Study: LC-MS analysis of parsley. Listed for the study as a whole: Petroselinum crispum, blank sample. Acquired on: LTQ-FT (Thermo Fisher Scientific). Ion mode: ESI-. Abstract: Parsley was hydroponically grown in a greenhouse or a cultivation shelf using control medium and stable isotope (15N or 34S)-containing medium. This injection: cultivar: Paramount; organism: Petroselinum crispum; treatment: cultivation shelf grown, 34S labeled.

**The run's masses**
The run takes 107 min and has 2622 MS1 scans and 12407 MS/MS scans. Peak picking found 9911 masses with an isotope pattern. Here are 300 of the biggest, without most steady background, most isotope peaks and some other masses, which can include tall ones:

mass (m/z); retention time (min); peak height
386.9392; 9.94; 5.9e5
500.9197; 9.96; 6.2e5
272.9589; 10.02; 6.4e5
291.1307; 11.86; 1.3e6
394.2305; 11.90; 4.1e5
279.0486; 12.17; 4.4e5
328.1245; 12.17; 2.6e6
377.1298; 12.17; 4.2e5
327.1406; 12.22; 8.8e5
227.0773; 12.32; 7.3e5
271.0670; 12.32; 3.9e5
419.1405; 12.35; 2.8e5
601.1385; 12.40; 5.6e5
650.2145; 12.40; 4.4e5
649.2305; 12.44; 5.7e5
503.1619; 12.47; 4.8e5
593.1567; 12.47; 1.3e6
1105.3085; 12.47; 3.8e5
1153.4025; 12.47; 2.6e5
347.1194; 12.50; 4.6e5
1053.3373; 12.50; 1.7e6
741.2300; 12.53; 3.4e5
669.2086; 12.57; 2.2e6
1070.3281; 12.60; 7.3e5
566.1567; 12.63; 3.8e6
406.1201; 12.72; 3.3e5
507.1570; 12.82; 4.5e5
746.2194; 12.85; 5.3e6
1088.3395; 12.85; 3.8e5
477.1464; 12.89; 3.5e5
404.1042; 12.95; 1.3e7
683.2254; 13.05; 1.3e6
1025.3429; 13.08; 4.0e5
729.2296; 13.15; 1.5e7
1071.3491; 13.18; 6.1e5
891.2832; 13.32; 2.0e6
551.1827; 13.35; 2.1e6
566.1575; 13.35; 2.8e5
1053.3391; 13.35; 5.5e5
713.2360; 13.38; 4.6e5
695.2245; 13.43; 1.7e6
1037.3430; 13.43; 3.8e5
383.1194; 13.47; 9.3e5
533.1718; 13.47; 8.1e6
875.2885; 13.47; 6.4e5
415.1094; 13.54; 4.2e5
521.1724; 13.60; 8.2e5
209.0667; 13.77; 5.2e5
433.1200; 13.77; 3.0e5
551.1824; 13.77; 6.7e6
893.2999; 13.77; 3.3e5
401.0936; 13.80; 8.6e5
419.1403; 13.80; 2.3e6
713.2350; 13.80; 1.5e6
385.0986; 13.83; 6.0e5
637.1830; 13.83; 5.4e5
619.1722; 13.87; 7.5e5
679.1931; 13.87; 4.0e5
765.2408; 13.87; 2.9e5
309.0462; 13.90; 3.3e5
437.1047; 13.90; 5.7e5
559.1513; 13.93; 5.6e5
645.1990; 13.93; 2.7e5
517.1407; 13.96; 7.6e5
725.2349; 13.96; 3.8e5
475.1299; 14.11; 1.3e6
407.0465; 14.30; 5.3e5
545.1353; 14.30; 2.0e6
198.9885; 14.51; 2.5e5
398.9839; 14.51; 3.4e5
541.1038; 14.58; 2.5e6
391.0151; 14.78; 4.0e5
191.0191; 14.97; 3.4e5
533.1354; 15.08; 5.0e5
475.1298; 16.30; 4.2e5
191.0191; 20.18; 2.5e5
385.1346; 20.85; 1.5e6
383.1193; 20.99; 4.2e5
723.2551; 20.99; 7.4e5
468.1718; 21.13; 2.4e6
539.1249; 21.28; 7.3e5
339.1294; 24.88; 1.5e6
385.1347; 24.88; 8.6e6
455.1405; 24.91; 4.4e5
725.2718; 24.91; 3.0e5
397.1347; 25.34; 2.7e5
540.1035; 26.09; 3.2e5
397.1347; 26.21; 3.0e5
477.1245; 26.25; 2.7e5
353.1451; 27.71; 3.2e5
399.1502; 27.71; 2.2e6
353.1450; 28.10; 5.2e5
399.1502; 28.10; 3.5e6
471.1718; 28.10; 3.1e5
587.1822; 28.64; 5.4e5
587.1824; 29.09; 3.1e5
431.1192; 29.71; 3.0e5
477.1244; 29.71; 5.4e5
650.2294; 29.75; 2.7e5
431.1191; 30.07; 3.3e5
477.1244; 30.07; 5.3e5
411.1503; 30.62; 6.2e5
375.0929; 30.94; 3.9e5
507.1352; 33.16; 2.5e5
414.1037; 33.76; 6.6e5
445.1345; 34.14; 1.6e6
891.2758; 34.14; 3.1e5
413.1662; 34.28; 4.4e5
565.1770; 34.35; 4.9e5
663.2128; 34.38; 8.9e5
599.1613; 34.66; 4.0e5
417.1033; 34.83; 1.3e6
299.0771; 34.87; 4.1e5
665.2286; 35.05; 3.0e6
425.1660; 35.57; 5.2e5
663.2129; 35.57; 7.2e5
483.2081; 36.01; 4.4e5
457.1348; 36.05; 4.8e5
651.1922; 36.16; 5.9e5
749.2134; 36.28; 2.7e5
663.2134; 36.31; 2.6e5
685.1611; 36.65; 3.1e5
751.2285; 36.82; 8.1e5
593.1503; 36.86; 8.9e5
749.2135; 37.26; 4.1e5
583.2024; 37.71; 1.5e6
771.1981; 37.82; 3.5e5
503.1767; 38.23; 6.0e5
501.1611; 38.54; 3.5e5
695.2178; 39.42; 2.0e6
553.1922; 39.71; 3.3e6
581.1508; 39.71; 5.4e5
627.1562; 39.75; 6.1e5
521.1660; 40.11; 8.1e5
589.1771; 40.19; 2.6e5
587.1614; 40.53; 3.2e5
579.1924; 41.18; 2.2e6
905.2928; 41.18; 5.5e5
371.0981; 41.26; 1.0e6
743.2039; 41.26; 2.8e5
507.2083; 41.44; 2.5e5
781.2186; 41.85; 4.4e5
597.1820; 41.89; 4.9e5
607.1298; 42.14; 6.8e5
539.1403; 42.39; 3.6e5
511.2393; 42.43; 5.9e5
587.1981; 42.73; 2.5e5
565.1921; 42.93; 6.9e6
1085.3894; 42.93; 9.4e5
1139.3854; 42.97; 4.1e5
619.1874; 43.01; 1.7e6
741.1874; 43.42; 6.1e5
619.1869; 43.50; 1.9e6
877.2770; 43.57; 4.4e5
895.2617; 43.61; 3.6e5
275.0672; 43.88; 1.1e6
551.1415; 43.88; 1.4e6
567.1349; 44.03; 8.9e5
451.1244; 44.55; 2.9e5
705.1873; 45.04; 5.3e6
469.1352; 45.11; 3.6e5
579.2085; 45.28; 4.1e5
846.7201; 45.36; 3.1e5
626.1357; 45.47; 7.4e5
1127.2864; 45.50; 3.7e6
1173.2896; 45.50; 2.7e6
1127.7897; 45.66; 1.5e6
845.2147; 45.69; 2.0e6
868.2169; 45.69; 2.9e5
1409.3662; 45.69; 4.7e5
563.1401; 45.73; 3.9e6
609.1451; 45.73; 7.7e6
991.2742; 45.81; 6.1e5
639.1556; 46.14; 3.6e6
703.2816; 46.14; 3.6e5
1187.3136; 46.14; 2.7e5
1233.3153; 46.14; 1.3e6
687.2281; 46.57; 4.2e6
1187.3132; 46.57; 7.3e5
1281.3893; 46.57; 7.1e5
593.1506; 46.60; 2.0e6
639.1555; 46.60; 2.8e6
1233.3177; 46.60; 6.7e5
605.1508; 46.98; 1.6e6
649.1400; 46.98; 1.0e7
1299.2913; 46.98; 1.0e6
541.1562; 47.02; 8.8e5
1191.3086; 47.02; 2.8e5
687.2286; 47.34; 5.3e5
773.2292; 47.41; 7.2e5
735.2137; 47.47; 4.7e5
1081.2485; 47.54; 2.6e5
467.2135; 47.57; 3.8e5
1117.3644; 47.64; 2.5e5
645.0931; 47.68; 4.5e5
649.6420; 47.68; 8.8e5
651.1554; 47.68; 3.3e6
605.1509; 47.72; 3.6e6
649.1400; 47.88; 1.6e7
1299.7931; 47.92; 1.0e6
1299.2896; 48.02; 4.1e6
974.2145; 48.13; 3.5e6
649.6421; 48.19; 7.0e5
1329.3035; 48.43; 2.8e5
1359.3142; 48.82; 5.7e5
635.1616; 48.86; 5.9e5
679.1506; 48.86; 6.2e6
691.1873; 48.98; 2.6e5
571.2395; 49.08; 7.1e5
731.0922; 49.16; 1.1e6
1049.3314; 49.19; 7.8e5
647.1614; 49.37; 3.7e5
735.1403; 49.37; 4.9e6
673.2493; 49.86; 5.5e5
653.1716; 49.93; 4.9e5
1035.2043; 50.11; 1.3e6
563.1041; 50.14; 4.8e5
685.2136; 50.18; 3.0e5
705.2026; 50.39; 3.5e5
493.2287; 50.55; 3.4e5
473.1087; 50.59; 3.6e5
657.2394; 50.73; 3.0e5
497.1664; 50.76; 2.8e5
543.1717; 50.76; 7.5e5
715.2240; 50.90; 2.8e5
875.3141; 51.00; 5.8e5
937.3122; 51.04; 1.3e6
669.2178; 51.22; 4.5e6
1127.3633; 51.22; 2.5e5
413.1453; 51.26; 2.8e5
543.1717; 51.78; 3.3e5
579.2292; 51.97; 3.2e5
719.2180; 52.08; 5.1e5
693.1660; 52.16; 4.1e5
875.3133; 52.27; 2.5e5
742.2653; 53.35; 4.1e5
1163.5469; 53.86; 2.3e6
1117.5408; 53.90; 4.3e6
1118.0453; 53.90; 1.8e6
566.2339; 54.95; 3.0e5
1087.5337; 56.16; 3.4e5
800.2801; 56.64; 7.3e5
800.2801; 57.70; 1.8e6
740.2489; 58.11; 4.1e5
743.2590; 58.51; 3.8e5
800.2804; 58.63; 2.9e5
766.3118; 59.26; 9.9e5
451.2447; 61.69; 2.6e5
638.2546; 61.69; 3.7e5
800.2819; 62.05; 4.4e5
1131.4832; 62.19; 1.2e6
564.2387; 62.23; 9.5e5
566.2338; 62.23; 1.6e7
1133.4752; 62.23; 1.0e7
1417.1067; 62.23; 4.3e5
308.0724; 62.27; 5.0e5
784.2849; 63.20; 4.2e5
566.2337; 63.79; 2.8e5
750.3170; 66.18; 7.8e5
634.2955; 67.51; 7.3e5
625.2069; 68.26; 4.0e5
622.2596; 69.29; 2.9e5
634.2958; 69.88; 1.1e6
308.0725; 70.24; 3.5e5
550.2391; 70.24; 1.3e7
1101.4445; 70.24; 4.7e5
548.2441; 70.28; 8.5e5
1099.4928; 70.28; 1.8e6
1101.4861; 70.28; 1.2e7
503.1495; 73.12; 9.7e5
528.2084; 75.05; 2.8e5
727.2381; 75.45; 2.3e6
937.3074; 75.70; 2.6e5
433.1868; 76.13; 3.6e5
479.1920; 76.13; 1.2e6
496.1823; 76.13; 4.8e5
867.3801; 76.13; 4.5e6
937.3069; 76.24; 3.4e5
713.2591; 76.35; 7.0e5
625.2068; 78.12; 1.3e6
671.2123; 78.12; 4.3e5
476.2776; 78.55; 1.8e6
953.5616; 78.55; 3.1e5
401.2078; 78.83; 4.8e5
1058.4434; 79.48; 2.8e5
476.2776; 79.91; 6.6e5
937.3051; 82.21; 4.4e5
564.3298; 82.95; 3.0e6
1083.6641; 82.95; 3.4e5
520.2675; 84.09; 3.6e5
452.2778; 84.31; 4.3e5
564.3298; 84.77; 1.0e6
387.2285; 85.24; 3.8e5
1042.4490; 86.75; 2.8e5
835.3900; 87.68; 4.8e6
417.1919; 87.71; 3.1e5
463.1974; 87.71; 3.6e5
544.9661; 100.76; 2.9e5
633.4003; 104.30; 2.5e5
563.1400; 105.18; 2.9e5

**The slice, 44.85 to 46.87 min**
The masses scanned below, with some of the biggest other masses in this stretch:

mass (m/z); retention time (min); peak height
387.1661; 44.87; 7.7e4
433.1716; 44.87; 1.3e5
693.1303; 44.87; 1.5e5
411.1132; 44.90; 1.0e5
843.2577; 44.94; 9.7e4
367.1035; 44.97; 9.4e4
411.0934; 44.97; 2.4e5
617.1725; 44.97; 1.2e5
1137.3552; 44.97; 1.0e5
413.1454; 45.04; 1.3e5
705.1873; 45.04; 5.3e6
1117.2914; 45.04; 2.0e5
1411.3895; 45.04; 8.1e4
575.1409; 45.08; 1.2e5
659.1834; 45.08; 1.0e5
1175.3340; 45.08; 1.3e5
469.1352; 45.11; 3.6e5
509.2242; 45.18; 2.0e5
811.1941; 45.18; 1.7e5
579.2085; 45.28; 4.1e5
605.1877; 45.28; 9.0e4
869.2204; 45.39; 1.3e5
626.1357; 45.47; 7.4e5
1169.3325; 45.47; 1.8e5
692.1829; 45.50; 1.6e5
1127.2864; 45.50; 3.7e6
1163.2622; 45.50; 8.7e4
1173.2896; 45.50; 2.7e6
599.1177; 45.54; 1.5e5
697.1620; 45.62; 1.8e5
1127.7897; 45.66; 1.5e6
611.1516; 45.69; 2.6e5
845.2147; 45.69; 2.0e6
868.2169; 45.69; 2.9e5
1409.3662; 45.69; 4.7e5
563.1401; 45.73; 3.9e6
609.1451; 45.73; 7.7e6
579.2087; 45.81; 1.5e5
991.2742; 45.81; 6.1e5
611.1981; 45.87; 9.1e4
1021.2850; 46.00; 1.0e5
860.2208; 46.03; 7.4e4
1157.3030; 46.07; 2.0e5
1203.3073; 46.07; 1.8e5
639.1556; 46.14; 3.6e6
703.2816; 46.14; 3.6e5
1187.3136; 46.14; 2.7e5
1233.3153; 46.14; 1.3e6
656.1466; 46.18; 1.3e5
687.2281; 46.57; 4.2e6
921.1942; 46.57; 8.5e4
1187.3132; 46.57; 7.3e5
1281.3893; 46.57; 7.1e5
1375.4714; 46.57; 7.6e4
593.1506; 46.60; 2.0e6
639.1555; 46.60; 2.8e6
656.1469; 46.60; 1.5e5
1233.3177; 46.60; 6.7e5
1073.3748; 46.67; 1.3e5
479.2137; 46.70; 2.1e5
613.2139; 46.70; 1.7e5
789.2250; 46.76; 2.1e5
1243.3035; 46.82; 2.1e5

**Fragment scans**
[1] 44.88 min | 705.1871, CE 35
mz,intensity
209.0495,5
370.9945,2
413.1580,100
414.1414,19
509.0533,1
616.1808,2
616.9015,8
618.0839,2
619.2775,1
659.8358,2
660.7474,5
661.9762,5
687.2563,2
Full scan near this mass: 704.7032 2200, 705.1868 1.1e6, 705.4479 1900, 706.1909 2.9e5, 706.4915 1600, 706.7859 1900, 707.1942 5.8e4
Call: Formula C28H33F3N4O14 ([M-H]-), rings plus double bonds: 13. No structure assigned.

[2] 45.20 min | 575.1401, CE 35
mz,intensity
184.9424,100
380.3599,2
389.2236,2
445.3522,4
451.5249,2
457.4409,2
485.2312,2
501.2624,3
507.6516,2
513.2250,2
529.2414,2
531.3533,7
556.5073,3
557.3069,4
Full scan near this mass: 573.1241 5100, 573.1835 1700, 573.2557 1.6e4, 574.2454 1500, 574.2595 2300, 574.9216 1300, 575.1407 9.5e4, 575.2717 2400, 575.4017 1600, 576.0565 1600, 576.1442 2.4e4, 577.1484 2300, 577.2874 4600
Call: Tentative composition C27H27O14-. A better scan would help confirm this. Much of the strong signal is not assigned to this ion.

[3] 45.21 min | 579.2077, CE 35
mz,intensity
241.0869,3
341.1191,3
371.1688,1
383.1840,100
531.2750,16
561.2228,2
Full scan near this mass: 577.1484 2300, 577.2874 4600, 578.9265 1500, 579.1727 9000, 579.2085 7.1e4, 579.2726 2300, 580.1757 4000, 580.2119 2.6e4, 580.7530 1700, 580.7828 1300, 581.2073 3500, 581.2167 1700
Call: Tentative composition C28H35O13-. A better scan would help confirm this.

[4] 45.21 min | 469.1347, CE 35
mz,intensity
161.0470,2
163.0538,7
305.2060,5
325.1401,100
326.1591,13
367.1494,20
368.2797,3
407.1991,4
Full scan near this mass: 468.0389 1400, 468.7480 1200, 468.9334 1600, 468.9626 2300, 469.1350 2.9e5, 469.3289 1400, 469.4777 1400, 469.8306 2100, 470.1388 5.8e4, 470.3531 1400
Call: Ion formula C21H25O12-; adduct and structure open. A better scan would help confirm this. Much of the strong signal is not assigned to this ion.

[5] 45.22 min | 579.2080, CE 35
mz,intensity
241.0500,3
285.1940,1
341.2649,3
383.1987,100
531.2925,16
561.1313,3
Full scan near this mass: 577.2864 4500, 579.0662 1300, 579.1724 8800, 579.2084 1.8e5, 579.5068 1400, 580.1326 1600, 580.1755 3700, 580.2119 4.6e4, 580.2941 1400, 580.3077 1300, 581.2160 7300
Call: Tentative composition C28H35O13-. A better scan would help confirm this.

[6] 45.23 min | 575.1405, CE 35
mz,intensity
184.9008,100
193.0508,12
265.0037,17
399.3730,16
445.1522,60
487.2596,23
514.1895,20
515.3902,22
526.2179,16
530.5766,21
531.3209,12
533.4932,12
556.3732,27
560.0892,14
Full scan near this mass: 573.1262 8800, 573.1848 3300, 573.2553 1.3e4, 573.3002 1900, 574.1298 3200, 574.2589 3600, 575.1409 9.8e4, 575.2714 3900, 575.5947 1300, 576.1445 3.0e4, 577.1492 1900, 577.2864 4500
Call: Tentative composition C27H27O14-. Much of the strong signal is not assigned to this ion.

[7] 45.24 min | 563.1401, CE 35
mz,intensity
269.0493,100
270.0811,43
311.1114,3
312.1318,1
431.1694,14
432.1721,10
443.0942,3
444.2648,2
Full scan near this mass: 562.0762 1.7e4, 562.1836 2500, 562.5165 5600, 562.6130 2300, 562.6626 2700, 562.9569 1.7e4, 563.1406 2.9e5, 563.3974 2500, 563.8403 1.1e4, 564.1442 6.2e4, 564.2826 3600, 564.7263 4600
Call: Ion formula C26H27O14-; adduct and structure open. A better scan would help confirm this.

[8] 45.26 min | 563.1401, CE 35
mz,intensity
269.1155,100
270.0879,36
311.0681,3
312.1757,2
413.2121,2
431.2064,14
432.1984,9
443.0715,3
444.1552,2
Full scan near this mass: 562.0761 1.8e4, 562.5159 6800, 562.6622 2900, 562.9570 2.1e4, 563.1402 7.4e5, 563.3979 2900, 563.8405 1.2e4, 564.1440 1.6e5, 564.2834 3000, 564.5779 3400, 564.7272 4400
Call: Ion formula C26H27O14-; adduct and structure open. A better scan would help confirm this. Much of the strong signal is not assigned to this ion.

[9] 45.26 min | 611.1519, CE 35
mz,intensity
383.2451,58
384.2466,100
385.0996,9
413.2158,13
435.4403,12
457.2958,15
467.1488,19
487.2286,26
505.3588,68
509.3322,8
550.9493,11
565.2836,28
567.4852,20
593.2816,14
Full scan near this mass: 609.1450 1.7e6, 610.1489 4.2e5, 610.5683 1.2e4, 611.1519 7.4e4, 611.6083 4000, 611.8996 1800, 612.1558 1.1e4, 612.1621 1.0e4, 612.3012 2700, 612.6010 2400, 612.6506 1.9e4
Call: Tentative composition C27H29O16-. What was isolated is the M+2 isotope of that ion.

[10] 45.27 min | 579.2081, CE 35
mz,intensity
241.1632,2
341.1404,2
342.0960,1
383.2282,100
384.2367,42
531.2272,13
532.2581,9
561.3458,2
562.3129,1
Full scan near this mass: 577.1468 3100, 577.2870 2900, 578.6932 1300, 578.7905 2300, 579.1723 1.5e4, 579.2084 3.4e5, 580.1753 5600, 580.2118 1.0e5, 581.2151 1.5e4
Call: Tentative composition C28H35O13-. A better scan would help confirm this. Much of the strong signal is not assigned to this ion.

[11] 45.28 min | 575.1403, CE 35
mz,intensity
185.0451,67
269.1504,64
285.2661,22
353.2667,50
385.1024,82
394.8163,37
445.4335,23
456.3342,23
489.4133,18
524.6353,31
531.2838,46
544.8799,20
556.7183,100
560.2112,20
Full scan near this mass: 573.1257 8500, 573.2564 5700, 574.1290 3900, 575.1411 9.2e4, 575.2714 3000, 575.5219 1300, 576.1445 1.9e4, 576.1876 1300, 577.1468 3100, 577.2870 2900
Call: Tentative composition C27H27O14-. A better scan would help confirm this. Much of the strong signal is not assigned to this ion.

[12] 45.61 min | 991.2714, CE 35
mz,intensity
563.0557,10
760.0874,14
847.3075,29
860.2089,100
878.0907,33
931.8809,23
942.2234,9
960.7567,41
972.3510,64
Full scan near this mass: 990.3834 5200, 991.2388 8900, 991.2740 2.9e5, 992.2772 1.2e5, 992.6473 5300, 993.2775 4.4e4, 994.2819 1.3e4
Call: Tentative composition C45H51O25-. A better scan would help confirm this. Much of the strong signal is not assigned to this ion.

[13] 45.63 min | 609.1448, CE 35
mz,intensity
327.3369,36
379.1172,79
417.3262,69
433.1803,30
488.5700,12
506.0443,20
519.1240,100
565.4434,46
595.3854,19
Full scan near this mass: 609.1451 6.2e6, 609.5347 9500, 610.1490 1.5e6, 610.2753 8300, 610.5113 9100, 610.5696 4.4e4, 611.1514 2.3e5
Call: Tentative composition C27H29O16-. A better scan would help confirm this. Much of the strong signal is not assigned to this ion.

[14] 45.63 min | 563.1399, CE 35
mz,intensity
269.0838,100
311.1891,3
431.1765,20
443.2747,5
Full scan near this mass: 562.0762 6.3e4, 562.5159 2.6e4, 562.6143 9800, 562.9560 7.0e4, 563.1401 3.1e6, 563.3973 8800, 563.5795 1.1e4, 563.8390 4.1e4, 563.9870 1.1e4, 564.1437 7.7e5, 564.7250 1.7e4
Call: Tentative composition C26H27O14-. Another ion of the same compound would help confirm this.

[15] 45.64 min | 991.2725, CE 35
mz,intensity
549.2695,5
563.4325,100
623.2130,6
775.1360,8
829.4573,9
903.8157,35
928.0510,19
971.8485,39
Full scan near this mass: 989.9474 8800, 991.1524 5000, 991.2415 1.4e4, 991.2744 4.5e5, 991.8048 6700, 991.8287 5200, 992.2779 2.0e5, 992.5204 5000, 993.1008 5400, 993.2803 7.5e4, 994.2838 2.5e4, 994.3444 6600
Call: Tentative composition C45H51O25-. Much of the strong signal is not assigned to this ion.

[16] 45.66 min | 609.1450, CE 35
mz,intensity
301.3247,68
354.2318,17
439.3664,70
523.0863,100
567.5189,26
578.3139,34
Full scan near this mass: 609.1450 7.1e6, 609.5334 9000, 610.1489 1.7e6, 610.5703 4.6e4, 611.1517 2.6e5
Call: Tentative composition C27H29O16-. Much of the strong signal is not assigned to this ion.

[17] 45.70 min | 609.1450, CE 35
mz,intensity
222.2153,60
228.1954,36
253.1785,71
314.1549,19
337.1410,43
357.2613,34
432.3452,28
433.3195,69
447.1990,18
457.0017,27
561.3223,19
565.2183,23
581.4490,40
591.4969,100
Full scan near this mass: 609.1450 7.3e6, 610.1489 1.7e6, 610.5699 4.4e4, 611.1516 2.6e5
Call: Tentative composition C27H29O16-. Another ion of the same compound would help confirm this. Much of the strong signal is not assigned to this ion.

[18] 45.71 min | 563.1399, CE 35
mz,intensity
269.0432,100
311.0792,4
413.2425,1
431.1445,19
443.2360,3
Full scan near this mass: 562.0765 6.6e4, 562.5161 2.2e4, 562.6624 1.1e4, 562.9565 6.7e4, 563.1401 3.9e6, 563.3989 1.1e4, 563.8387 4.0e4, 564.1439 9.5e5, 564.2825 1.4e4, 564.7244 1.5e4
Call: Tentative composition C26H27O14-. Another ion of the same compound would help confirm this.

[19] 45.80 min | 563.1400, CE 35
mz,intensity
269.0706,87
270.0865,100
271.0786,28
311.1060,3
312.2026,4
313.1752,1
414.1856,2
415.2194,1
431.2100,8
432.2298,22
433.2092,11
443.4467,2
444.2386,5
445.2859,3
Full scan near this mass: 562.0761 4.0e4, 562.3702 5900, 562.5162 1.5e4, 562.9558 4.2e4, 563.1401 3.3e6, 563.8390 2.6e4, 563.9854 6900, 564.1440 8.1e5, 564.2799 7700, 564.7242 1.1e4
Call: Tentative composition C26H27O14-. Another ion of the same compound would help confirm this. Much of the strong signal is not assigned to this ion.

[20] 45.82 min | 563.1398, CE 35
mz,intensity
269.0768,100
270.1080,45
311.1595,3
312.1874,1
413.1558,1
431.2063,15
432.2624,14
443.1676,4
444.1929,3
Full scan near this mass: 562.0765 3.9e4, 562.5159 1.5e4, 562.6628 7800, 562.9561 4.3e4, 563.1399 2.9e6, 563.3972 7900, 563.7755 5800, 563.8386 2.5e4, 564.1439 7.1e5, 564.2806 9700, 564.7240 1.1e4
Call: Tentative composition C26H27O14-. Another ion of the same compound would help confirm this. Much of the strong signal is not assigned to this ion.

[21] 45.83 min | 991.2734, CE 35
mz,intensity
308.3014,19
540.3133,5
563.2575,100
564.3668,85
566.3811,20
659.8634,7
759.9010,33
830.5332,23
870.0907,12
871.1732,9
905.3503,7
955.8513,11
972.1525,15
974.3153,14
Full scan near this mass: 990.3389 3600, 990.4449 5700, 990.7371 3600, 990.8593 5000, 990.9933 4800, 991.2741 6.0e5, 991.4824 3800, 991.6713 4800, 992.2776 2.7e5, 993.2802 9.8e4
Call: Tentative composition C45H51O25-. A better scan would help confirm this. Much of the strong signal is not assigned to this ion.

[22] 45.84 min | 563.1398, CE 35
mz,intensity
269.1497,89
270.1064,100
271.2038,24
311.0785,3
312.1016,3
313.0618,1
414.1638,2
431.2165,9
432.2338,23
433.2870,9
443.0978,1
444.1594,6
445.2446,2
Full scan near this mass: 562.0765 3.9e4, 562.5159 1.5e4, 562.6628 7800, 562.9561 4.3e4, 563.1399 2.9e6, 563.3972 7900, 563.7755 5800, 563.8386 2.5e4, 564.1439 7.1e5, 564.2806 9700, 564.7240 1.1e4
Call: Tentative composition C26H27O14-. Another ion of the same compound would help confirm this. Much of the strong signal is not assigned to this ion.

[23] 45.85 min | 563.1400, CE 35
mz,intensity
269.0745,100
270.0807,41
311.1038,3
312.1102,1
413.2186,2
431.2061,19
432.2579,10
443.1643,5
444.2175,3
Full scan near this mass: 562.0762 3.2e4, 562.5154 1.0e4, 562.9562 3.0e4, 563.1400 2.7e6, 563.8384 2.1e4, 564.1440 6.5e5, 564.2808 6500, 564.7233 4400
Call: Tentative composition C26H27O14-. Another ion of the same compound would help confirm this. Much of the strong signal is not assigned to this ion.

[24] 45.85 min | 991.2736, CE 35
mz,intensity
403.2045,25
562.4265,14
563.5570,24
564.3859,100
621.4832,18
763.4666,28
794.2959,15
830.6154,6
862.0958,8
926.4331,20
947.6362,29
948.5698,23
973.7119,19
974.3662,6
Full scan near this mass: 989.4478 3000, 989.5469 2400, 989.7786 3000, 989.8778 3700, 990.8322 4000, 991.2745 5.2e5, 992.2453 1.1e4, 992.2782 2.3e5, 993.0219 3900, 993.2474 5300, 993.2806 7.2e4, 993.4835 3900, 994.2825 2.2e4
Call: Tentative composition C45H51O25-. A better scan would help confirm this. Much of the strong signal is not assigned to this ion.

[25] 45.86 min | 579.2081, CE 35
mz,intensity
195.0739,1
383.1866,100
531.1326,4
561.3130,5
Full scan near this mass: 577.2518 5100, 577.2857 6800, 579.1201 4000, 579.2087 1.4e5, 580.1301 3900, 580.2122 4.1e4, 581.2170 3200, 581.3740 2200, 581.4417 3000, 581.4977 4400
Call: Tentative composition C28H35O13-.
Peak formulas, by exact mass:
  383.1866 C23H27O5- (loss of C5H8O8)

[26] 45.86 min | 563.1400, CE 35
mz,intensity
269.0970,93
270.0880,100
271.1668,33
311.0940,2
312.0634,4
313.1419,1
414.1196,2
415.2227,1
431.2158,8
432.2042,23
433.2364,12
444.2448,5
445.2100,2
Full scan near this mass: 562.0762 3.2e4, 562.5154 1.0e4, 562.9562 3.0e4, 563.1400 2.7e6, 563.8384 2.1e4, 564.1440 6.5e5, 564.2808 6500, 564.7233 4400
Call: Ion formula C26H27O14-; adduct and structure open. A better scan would help confirm this.

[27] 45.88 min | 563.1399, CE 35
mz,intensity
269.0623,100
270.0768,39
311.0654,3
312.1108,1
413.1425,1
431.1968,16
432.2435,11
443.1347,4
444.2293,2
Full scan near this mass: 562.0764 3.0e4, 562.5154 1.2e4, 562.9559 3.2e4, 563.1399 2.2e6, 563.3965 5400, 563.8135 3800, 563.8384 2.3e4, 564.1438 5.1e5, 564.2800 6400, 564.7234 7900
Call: Ion formula C26H27O14-; adduct and structure open. A better scan would help confirm this.

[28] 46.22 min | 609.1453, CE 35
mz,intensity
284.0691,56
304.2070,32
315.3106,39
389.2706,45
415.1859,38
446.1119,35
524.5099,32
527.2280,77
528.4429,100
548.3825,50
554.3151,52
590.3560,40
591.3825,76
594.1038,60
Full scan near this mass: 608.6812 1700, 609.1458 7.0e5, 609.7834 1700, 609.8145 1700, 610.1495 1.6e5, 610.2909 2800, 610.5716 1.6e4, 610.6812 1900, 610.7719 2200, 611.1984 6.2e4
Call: Ion formula C27H29O16-; adduct and structure open. A better scan would help confirm this. Much of the strong signal is not assigned to this ion.

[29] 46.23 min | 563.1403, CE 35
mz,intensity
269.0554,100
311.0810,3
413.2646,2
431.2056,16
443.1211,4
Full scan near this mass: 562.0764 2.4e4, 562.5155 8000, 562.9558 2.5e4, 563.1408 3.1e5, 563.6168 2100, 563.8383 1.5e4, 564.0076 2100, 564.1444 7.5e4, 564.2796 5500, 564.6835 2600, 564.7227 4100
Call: Tentative composition C26H27O14-. A better scan would help confirm this. Much of the strong signal is not assigned to this ion.

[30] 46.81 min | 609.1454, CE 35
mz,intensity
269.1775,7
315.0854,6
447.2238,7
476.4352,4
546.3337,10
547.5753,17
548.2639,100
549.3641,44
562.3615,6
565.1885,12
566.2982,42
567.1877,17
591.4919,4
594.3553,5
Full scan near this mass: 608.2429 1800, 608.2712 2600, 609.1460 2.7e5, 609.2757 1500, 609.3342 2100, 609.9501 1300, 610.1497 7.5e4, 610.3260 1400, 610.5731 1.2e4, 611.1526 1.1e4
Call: Tentative composition C27H29O16-. Much of the strong signal is not assigned to this ion.

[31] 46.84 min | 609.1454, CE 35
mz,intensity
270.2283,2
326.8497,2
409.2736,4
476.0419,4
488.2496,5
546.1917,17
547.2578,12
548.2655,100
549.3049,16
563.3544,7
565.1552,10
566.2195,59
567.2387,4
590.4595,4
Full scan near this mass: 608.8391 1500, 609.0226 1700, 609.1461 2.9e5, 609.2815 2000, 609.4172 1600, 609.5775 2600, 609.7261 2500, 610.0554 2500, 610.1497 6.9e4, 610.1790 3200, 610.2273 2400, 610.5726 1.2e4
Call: Ion formula C27H29O16-; adduct and structure open. Much of the strong signal is not assigned to this ion.

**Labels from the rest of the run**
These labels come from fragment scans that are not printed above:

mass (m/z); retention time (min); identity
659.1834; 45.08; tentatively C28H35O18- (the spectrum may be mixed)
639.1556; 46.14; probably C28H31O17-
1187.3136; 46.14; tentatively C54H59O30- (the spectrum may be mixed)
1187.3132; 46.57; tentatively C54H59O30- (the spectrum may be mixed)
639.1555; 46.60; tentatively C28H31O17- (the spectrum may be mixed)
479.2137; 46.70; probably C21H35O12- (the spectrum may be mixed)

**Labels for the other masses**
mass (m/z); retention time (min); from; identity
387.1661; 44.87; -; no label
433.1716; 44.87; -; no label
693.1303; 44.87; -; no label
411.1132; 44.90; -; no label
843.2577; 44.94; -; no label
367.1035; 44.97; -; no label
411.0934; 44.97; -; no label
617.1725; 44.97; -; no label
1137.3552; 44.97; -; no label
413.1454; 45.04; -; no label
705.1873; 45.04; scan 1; probably C28H33F3N4O14 [M-H]-
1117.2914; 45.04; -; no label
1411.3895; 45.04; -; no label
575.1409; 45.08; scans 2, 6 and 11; tentatively C27H27O14- (the spectrum may be mixed)
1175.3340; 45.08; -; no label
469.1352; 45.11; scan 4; probably C21H25O12- (the spectrum may be mixed)
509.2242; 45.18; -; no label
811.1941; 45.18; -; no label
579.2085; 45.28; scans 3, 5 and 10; tentatively C28H35O13-
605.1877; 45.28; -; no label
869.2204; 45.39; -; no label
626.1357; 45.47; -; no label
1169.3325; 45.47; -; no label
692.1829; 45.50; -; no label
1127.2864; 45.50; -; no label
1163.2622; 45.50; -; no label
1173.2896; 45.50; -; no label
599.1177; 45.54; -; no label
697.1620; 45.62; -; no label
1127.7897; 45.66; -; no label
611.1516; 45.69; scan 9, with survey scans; probably an isotope peak of 609.1451
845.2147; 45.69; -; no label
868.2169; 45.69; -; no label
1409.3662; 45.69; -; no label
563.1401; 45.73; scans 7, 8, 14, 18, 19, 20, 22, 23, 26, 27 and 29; probably C26H27O14-
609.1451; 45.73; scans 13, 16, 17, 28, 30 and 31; tentatively C27H29O16- (the spectrum may be mixed)
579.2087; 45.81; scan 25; tentatively C28H35O13-
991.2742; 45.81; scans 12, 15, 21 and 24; tentatively C45H51O25- (the spectrum may be mixed)
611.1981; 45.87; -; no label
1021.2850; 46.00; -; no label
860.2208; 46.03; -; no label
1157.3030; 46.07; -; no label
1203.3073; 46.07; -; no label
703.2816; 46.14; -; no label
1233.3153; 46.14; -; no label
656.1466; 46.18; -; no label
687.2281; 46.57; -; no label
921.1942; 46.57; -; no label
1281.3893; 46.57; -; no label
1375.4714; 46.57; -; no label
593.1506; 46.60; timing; probably [M-H]- of the molecule that gives 639.1555 (tentatively C27H30O15)
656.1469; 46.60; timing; probably [M+NO3]- of the molecule that gives 639.1555 (tentatively C27H30O15)
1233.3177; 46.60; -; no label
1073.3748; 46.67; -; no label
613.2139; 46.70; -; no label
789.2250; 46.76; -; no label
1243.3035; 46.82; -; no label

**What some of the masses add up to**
- At 46.60 min, 3 masses probably come from one molecule, C27H30O15: 639.1555 [M+HCOO]-, 593.1506 [M-H]- and 656.1469 [M+NO3]-.